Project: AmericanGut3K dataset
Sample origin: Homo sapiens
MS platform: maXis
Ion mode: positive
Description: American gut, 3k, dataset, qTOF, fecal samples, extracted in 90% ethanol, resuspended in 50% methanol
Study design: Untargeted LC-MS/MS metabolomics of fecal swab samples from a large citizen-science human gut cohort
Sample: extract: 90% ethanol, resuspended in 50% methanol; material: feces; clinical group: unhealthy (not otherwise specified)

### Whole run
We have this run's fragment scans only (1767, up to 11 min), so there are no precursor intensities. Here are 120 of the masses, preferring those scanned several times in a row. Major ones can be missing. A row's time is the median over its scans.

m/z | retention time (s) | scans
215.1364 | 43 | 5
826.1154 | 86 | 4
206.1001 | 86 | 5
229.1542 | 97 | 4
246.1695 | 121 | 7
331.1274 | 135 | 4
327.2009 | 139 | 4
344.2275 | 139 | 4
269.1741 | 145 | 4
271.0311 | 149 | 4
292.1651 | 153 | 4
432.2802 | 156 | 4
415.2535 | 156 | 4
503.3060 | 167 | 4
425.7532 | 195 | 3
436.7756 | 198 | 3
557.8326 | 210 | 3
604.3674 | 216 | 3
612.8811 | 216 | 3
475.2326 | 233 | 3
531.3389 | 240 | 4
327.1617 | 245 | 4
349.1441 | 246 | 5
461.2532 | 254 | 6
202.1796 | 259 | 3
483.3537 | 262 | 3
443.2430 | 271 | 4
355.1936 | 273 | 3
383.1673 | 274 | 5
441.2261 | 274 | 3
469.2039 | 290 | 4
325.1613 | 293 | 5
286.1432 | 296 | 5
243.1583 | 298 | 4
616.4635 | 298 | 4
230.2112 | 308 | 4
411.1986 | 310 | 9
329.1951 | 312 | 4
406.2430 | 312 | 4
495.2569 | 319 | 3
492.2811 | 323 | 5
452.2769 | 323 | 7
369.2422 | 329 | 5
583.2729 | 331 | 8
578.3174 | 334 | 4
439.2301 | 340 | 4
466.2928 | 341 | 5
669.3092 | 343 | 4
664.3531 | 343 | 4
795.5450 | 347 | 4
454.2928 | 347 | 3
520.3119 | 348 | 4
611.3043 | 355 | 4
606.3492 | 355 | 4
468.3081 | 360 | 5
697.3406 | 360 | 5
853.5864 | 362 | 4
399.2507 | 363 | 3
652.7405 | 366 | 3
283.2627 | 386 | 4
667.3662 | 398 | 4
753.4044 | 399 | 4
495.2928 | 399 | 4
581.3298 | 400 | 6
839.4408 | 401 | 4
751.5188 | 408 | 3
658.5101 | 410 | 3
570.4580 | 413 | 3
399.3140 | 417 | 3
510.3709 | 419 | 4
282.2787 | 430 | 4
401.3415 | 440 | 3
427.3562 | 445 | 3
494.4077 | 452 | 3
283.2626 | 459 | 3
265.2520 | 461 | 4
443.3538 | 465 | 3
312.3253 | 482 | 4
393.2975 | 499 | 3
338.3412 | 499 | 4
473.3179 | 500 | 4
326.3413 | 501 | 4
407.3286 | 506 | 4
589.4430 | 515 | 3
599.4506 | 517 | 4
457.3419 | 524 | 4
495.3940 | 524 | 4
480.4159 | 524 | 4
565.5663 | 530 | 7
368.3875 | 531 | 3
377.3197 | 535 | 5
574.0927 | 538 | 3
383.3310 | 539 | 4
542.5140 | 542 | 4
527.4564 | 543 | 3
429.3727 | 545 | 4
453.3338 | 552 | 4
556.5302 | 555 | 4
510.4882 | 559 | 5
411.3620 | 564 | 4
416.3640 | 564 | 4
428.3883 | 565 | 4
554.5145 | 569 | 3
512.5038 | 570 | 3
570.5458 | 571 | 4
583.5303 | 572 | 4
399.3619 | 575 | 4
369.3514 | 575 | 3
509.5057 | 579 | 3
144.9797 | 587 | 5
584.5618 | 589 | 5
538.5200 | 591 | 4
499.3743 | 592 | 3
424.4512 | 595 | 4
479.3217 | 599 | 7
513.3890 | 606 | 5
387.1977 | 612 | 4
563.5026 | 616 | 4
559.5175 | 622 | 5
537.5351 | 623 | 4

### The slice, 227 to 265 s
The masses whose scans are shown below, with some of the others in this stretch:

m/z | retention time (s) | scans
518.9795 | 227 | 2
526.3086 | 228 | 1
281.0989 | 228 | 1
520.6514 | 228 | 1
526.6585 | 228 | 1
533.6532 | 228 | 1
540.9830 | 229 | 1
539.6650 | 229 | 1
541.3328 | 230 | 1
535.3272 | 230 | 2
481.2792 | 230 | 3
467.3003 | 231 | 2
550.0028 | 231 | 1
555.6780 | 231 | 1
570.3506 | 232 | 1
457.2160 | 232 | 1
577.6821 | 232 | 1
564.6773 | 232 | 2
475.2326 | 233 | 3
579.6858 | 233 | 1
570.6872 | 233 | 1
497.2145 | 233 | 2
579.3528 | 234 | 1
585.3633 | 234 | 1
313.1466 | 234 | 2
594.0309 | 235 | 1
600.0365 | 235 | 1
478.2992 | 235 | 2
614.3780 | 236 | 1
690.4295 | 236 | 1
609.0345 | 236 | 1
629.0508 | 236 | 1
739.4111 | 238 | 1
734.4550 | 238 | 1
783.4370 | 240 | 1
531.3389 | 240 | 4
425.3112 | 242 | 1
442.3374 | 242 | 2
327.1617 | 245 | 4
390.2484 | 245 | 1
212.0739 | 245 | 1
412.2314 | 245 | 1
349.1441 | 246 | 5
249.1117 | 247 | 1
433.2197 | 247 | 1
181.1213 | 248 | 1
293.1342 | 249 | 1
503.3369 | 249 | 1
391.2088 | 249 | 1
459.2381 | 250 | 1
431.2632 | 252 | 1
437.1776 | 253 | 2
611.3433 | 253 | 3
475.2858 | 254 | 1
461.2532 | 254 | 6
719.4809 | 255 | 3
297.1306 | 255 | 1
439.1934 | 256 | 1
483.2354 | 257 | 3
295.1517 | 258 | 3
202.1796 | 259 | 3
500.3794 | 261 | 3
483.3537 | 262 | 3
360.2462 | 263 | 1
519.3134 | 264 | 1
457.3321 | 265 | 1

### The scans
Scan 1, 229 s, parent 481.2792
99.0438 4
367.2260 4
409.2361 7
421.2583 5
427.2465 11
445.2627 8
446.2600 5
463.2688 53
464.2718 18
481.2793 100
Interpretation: Ion C26H41O8+, likely [M+H]+ of C26H40O8; structure open.
Fragment ions:
99.0438 = C5H7O2+
367.2260 = C24H31O3+
409.2361 = C26H33O4+
421.2583 = C24H37O6+ loss of C2H4O2
427.2465 = C26H35O5+ loss of 3 H2O
463.2688 = C26H39O7+ loss of H2O
481.2793 = precursor

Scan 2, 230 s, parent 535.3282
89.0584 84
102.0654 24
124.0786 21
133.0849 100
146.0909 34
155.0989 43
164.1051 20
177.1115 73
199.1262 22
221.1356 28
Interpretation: By mass alone: 146.0909 C5H12N3O2+, 89.0584 C4H9O2+. Formula: undetermined. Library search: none.

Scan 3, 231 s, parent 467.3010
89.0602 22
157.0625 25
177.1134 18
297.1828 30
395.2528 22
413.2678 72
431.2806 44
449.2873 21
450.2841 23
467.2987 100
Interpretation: Best ion formula, uncertain: C26H43O7+. This scan alone may not settle the call.

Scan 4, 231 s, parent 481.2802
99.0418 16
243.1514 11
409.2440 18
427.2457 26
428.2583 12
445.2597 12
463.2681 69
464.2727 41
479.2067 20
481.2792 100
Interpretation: Ion C26H41O8+, likely [M+H]+ of C26H40O8; structure open. This scan alone may not settle the call.
Fragment ions:
427.2457 = C26H35O5+ loss of 3 H2O
463.2681 = C26H39O7+ loss of H2O
464.2727 = C26H40O7+•
481.2792 = precursor

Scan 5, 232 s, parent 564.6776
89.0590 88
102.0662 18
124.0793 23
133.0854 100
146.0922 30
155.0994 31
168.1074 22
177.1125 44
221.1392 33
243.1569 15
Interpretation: By mass alone: 89.0590 C4H9O2+. Formula: undetermined. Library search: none.

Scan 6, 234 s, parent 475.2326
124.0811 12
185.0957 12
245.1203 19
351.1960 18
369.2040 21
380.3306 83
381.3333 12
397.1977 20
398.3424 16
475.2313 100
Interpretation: Best ion formula, uncertain: C26H35O8+.

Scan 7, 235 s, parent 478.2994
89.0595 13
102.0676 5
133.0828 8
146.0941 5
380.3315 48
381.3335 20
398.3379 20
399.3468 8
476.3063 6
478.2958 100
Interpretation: Best ion formula, uncertain: C27H44NO4S+. This scan alone may not settle the call.
Fragment ions:
380.3315 = C27H42N+ loss of H2O4S
398.3379 = C27H44NO+ loss of SO3
478.2958 = precursor

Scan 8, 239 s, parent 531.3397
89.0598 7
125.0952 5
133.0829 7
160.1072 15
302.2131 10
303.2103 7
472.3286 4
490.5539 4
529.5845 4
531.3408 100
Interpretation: By mass alone: 89.0598 C4H9O2+. Formula: undetermined. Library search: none.

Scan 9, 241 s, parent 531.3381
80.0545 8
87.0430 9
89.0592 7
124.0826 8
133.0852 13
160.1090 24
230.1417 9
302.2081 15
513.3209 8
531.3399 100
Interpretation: By mass alone: 89.0592 C4H9O2+, 87.0430 C4H7O2+. Formula: undetermined. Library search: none.

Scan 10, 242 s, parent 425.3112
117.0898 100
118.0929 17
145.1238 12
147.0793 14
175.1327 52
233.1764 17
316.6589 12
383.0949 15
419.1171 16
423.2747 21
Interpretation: Tentatively PPG (7), CC(O)COC(C)COC(C)COC(C)COC(C)COC(C)COC(C)CO (C21H44O8, [M+H]+). Likely class: Organooxygen compounds.
Fragment ions:
117.0898 = C6H13O2+
147.0793 = C10H11O+
175.1327 = C9H19O3+
Structure candidates for C21H44O8 [M+H]+, most likely first:
PPG (7), CC(O)COC(C)COC(C)COC(C)COC(C)COC(C)COC(C)CO: 60%
CC(O)COCC(C)OCC(C)OCC(C)OCC(C)OCC(C)OCC(C)O: 5%
other: 35%

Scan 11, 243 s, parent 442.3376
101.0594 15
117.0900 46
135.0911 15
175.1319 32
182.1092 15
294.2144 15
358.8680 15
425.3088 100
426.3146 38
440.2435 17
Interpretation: Elutes with scan 10, and together they fit one molecule, C21H44O8, as [M+H]+ there and [M+NH4]+ here. Tentatively PPG (7), CC(O)COC(C)COC(C)COC(C)COC(C)COC(C)COC(C)CO or a related isomer (C21H44O8, [M+NH4]+). This scan alone may not settle the call.
Fragment ions:
101.0594 = C5H9O2+
117.0900 = C6H13O2+
175.1319 = C9H19O3+
182.1092 = C14H14+•
425.3088 = C21H45O8+ loss of NH3
Structure candidates for C21H44O8 [M+NH4]+, most likely first:
PPG (7), CC(O)COC(C)COC(C)COC(C)COC(C)COC(C)COC(C)CO: 38%
CC(O)COCC(C)OCC(C)OCC(C)OCC(C)OCC(C)OCC(C)O: 5%
other: 57%

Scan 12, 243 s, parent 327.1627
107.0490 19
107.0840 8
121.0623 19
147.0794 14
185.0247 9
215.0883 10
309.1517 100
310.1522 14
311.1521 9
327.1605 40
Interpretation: Best ion formula, uncertain: C18H20FN4O+. This scan alone may not settle the call.
Fragment ions:
107.0490 = C7H7O+
107.0840 = C8H11+
121.0623 = C6H7N3+•
147.0794 = C10H11O+
309.1517 = C18H18FN4+ loss of H2O
327.1605 = precursor

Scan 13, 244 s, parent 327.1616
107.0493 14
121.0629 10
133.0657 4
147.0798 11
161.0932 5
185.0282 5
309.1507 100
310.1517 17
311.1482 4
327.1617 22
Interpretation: Ion C18H20FN4O+, likely [M+H]+ of C18H19FN4O; structure open. This scan alone may not settle the call.
Fragment ions:
107.0493 = C7H7O+
147.0798 = C10H11O+
309.1507 = C18H18FN4+ loss of H2O
327.1617 = precursor

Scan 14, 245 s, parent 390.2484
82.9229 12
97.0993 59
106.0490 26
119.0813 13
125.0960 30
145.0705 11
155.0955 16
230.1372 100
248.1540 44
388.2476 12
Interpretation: By mass alone: 125.0960 C8H13O+, 106.0490 C3H8NO3+. Formula: undetermined. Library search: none.

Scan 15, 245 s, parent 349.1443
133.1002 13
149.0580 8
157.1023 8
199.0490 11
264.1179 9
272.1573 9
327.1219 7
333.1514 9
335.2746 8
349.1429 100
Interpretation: Appears at about the same time as scan 13, and the two masses fit one molecule, C18H19FN4O, as [M+H]+ there and [M+Na]+ here. So this ion is probably C18H19FN4NaO+.

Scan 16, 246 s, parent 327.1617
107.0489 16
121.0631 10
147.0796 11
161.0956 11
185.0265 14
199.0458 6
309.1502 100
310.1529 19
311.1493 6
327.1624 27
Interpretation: Ion C18H20FN4O+, likely [M+H]+ of C18H19FN4O; structure open. This scan alone may not settle the call.
Fragment ions:
107.0489 = C7H7O+
147.0796 = C10H11O+
161.0956 = C11H13O+
309.1502 = C18H18FN4+ loss of H2O
327.1624 = precursor

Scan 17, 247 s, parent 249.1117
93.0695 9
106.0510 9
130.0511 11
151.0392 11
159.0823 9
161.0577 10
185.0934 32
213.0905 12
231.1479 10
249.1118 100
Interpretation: Best ion formula, uncertain: C14H17O4+.

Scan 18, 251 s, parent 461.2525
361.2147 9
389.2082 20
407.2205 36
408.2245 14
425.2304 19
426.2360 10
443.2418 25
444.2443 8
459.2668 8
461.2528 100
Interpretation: Ion C26H37O7+, likely [M+H]+ of C26H36O7; structure open.
Fragment ions:
361.2147 = C25H29O2+
389.2082 = C26H29O3+
407.2205 = C26H31O4+ loss of 3 H2O
425.2304 = C26H33O5+ loss of 2 H2O
426.2360 = C26H34O5+•
443.2418 = C26H35O6+ loss of H2O
461.2528 = precursor

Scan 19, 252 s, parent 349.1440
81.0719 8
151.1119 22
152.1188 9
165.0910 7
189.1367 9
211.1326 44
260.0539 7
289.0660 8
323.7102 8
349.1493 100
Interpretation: Comes out with scan 13, and together they fit one molecule, C18H19FN4O, as [M+H]+ there and [M+Na]+ here. Without that clue: By mass alone: 151.1119 C10H15O+. Formula: undetermined. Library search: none.

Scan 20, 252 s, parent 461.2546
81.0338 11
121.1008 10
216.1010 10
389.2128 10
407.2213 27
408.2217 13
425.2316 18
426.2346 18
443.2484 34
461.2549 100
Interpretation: Composition C26H37O7+; not identified further. This scan alone may not settle the call.

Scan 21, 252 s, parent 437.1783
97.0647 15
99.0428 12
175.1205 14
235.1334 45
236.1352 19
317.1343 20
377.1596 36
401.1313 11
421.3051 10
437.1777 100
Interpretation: Best ion formula, uncertain: C20H30NaO9+. This scan alone may not settle the call.
Fragment ions:
97.0647 = C6H9O+
99.0428 = C5H7O2+
235.1334 = C14H19O3+
377.1596 = C20H25O7+
437.1777 = precursor

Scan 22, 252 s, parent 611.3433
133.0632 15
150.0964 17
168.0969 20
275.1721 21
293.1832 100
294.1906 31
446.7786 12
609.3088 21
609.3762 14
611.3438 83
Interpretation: Ion C33H47N4O7+, likely [M+H]+ of C33H46N4O7; structure open. This scan alone may not settle the call.
Fragment ions:
133.0632 = C9H9O+
168.0969 = C4H14N3O4+
293.1832 = C16H25N2O3+
294.1906 = C13H28NO6+
611.3438 = precursor

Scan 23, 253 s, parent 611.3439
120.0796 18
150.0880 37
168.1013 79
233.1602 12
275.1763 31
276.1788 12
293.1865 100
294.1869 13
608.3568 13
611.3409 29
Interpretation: Ion C33H47N4O7+, likely [M+H]+ of C33H46N4O7; structure open. Likely class: Tetrapyrroles and derivatives. This scan alone may not settle the call.
Fragment ions:
120.0796 = C8H10N+
168.1013 = C9H14NO2+
233.1602 = C9H21N4O3+
275.1763 = C21H23+
611.3409 = precursor

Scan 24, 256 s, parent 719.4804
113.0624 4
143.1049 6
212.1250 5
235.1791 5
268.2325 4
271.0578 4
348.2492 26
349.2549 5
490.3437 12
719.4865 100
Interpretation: Formula: undetermined. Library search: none.

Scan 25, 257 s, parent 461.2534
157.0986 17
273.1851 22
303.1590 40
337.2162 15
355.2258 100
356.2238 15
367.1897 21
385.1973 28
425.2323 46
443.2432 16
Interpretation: Ion C26H37O7+, likely [M+H]+ of C26H36O7; structure open.
Fragment ions:
273.1851 = C18H25O2+
303.1590 = C18H23O4+
337.2162 = C23H29O2+
355.2258 = C23H31O3+
367.1897 = C23H27O4+
385.1973 = C23H29O5+ loss of C3H8O2
425.2323 = C26H33O5+ loss of 2 H2O
443.2432 = C26H35O6+ loss of H2O

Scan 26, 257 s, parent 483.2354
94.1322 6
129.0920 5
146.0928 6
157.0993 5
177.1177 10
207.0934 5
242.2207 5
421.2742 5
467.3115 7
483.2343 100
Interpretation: Comes out with scan 18, and together they fit one molecule, C26H36O7, as [M+H]+ there and [M+Na]+ here. The ion is then C26H36NaO7+.

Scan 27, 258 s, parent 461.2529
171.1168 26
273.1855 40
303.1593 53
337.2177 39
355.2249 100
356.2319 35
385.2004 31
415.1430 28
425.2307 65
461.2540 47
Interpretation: Ion C26H37O7+, likely [M+H]+ of C26H36O7; structure open.
Fragment ions:
171.1168 = C13H15+
273.1855 = C18H25O2+
303.1593 = C18H23O4+
355.2249 = C23H31O3+
356.2319 = C23H32O3+•
385.2004 = C23H29O5+ loss of C3H8O2
425.2307 = C26H33O5+ loss of 2 H2O
461.2540 = precursor

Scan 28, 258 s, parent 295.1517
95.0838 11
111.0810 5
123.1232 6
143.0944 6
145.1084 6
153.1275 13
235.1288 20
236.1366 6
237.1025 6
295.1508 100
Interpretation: Best ion formula, uncertain: C14H24NaO5+. This scan alone may not settle the call.

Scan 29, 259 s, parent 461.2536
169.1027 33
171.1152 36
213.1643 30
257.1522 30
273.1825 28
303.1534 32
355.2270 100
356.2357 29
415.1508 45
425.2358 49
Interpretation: Best ion formula, uncertain: C26H37O7+. This scan alone may not settle the call.

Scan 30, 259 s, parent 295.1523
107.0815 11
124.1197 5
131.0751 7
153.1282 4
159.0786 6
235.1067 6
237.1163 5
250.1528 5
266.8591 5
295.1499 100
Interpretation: Best ion formula, uncertain: C14H24NaO5+. This scan alone may not settle the call.

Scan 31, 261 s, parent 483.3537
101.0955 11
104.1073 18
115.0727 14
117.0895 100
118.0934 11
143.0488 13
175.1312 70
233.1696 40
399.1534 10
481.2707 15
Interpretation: Likely PPG (8), CC(O)COC(C)COC(C)COC(C)COC(C)COC(C)COC(C)COC(C)CO (C24H50O9, [M+H]+). Likely class: Organooxygen compounds.
Fragment ions:
101.0955 = C6H13O+
117.0895 = C6H13O2+
143.0488 = C10H7O+
175.1312 = C9H19O3+
Structure candidates for C24H50O9 [M+H]+, most likely first:
PPG (8), CC(O)COC(C)COC(C)COC(C)COC(C)COC(C)COC(C)COC(C)CO: 83%
other: 17%

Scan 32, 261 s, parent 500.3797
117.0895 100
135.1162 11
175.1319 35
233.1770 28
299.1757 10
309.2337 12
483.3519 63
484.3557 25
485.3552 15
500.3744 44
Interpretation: Elutes with scan 31, and together they fit one molecule, C24H50O9, as [M+H]+ there and [M+NH4]+ here. That would make the ion C24H54NO9+.
Fragment ions:
117.0895 = C6H13O2+
135.1162 = C10H15+
175.1319 = C9H19O3+
233.1770 = C15H23NO+•
483.3519 = C24H51O9+ loss of NH3
500.3744 = precursor

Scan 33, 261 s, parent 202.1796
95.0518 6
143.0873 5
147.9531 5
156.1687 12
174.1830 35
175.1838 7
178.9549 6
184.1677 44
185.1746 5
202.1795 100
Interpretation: Composition C11H24NO2+; not identified further. This scan alone may not settle the call.

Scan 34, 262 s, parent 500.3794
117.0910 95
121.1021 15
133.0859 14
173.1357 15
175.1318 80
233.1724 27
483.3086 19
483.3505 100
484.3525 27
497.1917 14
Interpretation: Comes out with scan 31, and the two masses fit one molecule, C24H50O9, as [M+H]+ there and [M+NH4]+ here. Tentatively PPG (8), CC(O)COC(C)COC(C)COC(C)COC(C)COC(C)COC(C)COC(C)CO or a related isomer (C24H50O9, [M+NH4]+).
Fragment ions:
117.0910 = C6H13O2+
133.0859 = C6H13O3+
175.1318 = C9H19O3+
233.1724 = C12H25O4+
483.3505 = C24H51O9+ loss of NH3
Structure candidates for C24H50O9 [M+NH4]+, most likely first:
PPG (8), CC(O)COC(C)COC(C)COC(C)COC(C)COC(C)COC(C)COC(C)CO: 47%
other: 53%

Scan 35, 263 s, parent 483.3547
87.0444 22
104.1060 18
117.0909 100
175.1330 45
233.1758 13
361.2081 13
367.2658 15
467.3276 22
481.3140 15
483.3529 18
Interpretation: Likely PPG (8), CC(O)COC(C)COC(C)COC(C)COC(C)COC(C)COC(C)COC(C)CO (C24H50O9, [M+H]+). This scan alone may not settle the call.
Fragment ions:
87.0444 = C4H7O2+
117.0909 = C6H13O2+
175.1330 = C9H19O3+
367.2658 = C18H39O7+
483.3529 = precursor
Structure candidates for C24H50O9 [M+H]+, most likely first:
PPG (8), CC(O)COC(C)COC(C)COC(C)COC(C)COC(C)COC(C)COC(C)CO: 75%
CC(O)COC(C)COC(C)COC(C)COCC(C)OCC(C)OCC(C)OCC(C)O: 4%
other: 21%

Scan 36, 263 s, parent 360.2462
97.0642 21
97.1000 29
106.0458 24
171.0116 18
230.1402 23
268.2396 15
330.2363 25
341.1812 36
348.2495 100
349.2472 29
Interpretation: Mass differences fit CH2O to 330.2363. By mass alone: 97.1000 C7H13+. Formula: undetermined. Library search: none.

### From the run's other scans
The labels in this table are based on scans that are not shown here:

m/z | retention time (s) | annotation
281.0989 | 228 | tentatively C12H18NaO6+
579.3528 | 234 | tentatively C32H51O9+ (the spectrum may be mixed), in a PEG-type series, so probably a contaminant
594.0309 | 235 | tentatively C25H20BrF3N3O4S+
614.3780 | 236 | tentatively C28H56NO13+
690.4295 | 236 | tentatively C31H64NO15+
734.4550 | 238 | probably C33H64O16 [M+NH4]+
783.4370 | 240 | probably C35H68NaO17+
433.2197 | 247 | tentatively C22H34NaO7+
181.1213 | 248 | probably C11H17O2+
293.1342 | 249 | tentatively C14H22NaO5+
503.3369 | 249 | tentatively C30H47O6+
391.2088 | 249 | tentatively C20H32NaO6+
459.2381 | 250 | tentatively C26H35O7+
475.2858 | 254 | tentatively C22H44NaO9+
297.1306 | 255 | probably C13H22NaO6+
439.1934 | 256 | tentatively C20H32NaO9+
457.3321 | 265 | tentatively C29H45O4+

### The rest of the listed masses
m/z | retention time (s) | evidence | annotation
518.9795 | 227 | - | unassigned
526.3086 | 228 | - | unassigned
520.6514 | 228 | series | likely an ethoxylated polymer, one of a series 44.026 Da apart in neutral mass
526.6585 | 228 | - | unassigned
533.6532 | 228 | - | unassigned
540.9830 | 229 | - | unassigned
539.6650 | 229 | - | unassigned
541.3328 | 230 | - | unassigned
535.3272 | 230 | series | likely an ethoxylated polymer, one of a series 44.026 Da apart in neutral mass
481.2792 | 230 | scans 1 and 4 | probably C26H40O8 [M+H]+
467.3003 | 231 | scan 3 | tentatively C26H43O7+
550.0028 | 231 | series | likely an ethoxylated polymer, one of a series 44.026 Da apart in neutral mass
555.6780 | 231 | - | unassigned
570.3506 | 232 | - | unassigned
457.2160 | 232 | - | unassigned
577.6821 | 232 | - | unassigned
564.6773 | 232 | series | likely an ethoxylated polymer, one of a series 44.026 Da apart in neutral mass
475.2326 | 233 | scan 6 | tentatively C26H35O8+
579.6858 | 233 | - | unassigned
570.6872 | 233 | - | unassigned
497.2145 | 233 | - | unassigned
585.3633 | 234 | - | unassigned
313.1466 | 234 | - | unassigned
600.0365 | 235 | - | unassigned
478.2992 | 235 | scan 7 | tentatively C27H44NO4S+
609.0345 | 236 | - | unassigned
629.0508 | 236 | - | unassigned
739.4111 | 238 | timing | probably [M+Na]+ of the molecule that gives 734.4550 (C33H64O16)
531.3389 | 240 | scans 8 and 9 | unassigned
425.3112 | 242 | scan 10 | tentatively PPG (7), C21H44O8 [M+H]+, usually a lab contaminant
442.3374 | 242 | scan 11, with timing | probably [M+NH4]+ of the molecule that gives 425.3112 (tentatively PPG (7)), usually a lab contaminant
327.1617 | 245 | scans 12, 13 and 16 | probably C18H19FN4O [M+H]+
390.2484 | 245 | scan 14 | unassigned
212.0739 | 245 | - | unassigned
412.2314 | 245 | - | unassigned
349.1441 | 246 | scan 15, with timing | probably [M+Na]+ of the molecule that gives 327.1617 (C18H19FN4O)
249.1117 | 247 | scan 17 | tentatively C14H17O4+
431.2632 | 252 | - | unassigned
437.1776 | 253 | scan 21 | tentatively C20H30NaO9+
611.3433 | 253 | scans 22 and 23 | probably C33H46N4O7 [M+H]+
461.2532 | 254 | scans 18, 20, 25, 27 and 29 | probably C26H36O7 [M+H]+
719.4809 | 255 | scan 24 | unassigned
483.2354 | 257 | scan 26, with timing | probably [M+Na]+ of the molecule that gives 461.2532 (C26H36O7)
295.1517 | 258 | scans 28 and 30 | tentatively C14H24NaO5+
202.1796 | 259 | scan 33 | probably C11H24NO2+
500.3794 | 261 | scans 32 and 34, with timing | probably [M+NH4]+ of the molecule that gives 483.3537 (likely PPG (8)), usually a lab contaminant
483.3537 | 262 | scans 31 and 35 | likely PPG (8), C24H50O9 [M+H]+, usually a lab contaminant
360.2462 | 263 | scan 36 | unassigned
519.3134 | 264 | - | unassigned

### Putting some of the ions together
- At 238 s, 2 masses probably come from one molecule, C33H64O16: 734.4550 [M+NH4]+ and 739.4111 [M+Na]+.
- At 242 s, 2 masses probably come from one molecule, tentatively PPG (7) (C21H44O8), usually a lab contaminant: 425.3112 [M+H]+ and 442.3374 [M+NH4]+.
- At 245 s, 2 masses probably come from one molecule, C18H19FN4O: 327.1617 [M+H]+ and 349.1441 [M+Na]+.
- At 254 s, 2 masses probably come from one molecule, C26H36O7: 461.2532 [M+H]+ and 483.2354 [M+Na]+.
- At 262 s, 2 masses probably come from one molecule, likely PPG (8) (C24H50O9), usually a lab contaminant: 483.3537 [M+H]+ and 500.3794 [M+NH4]+.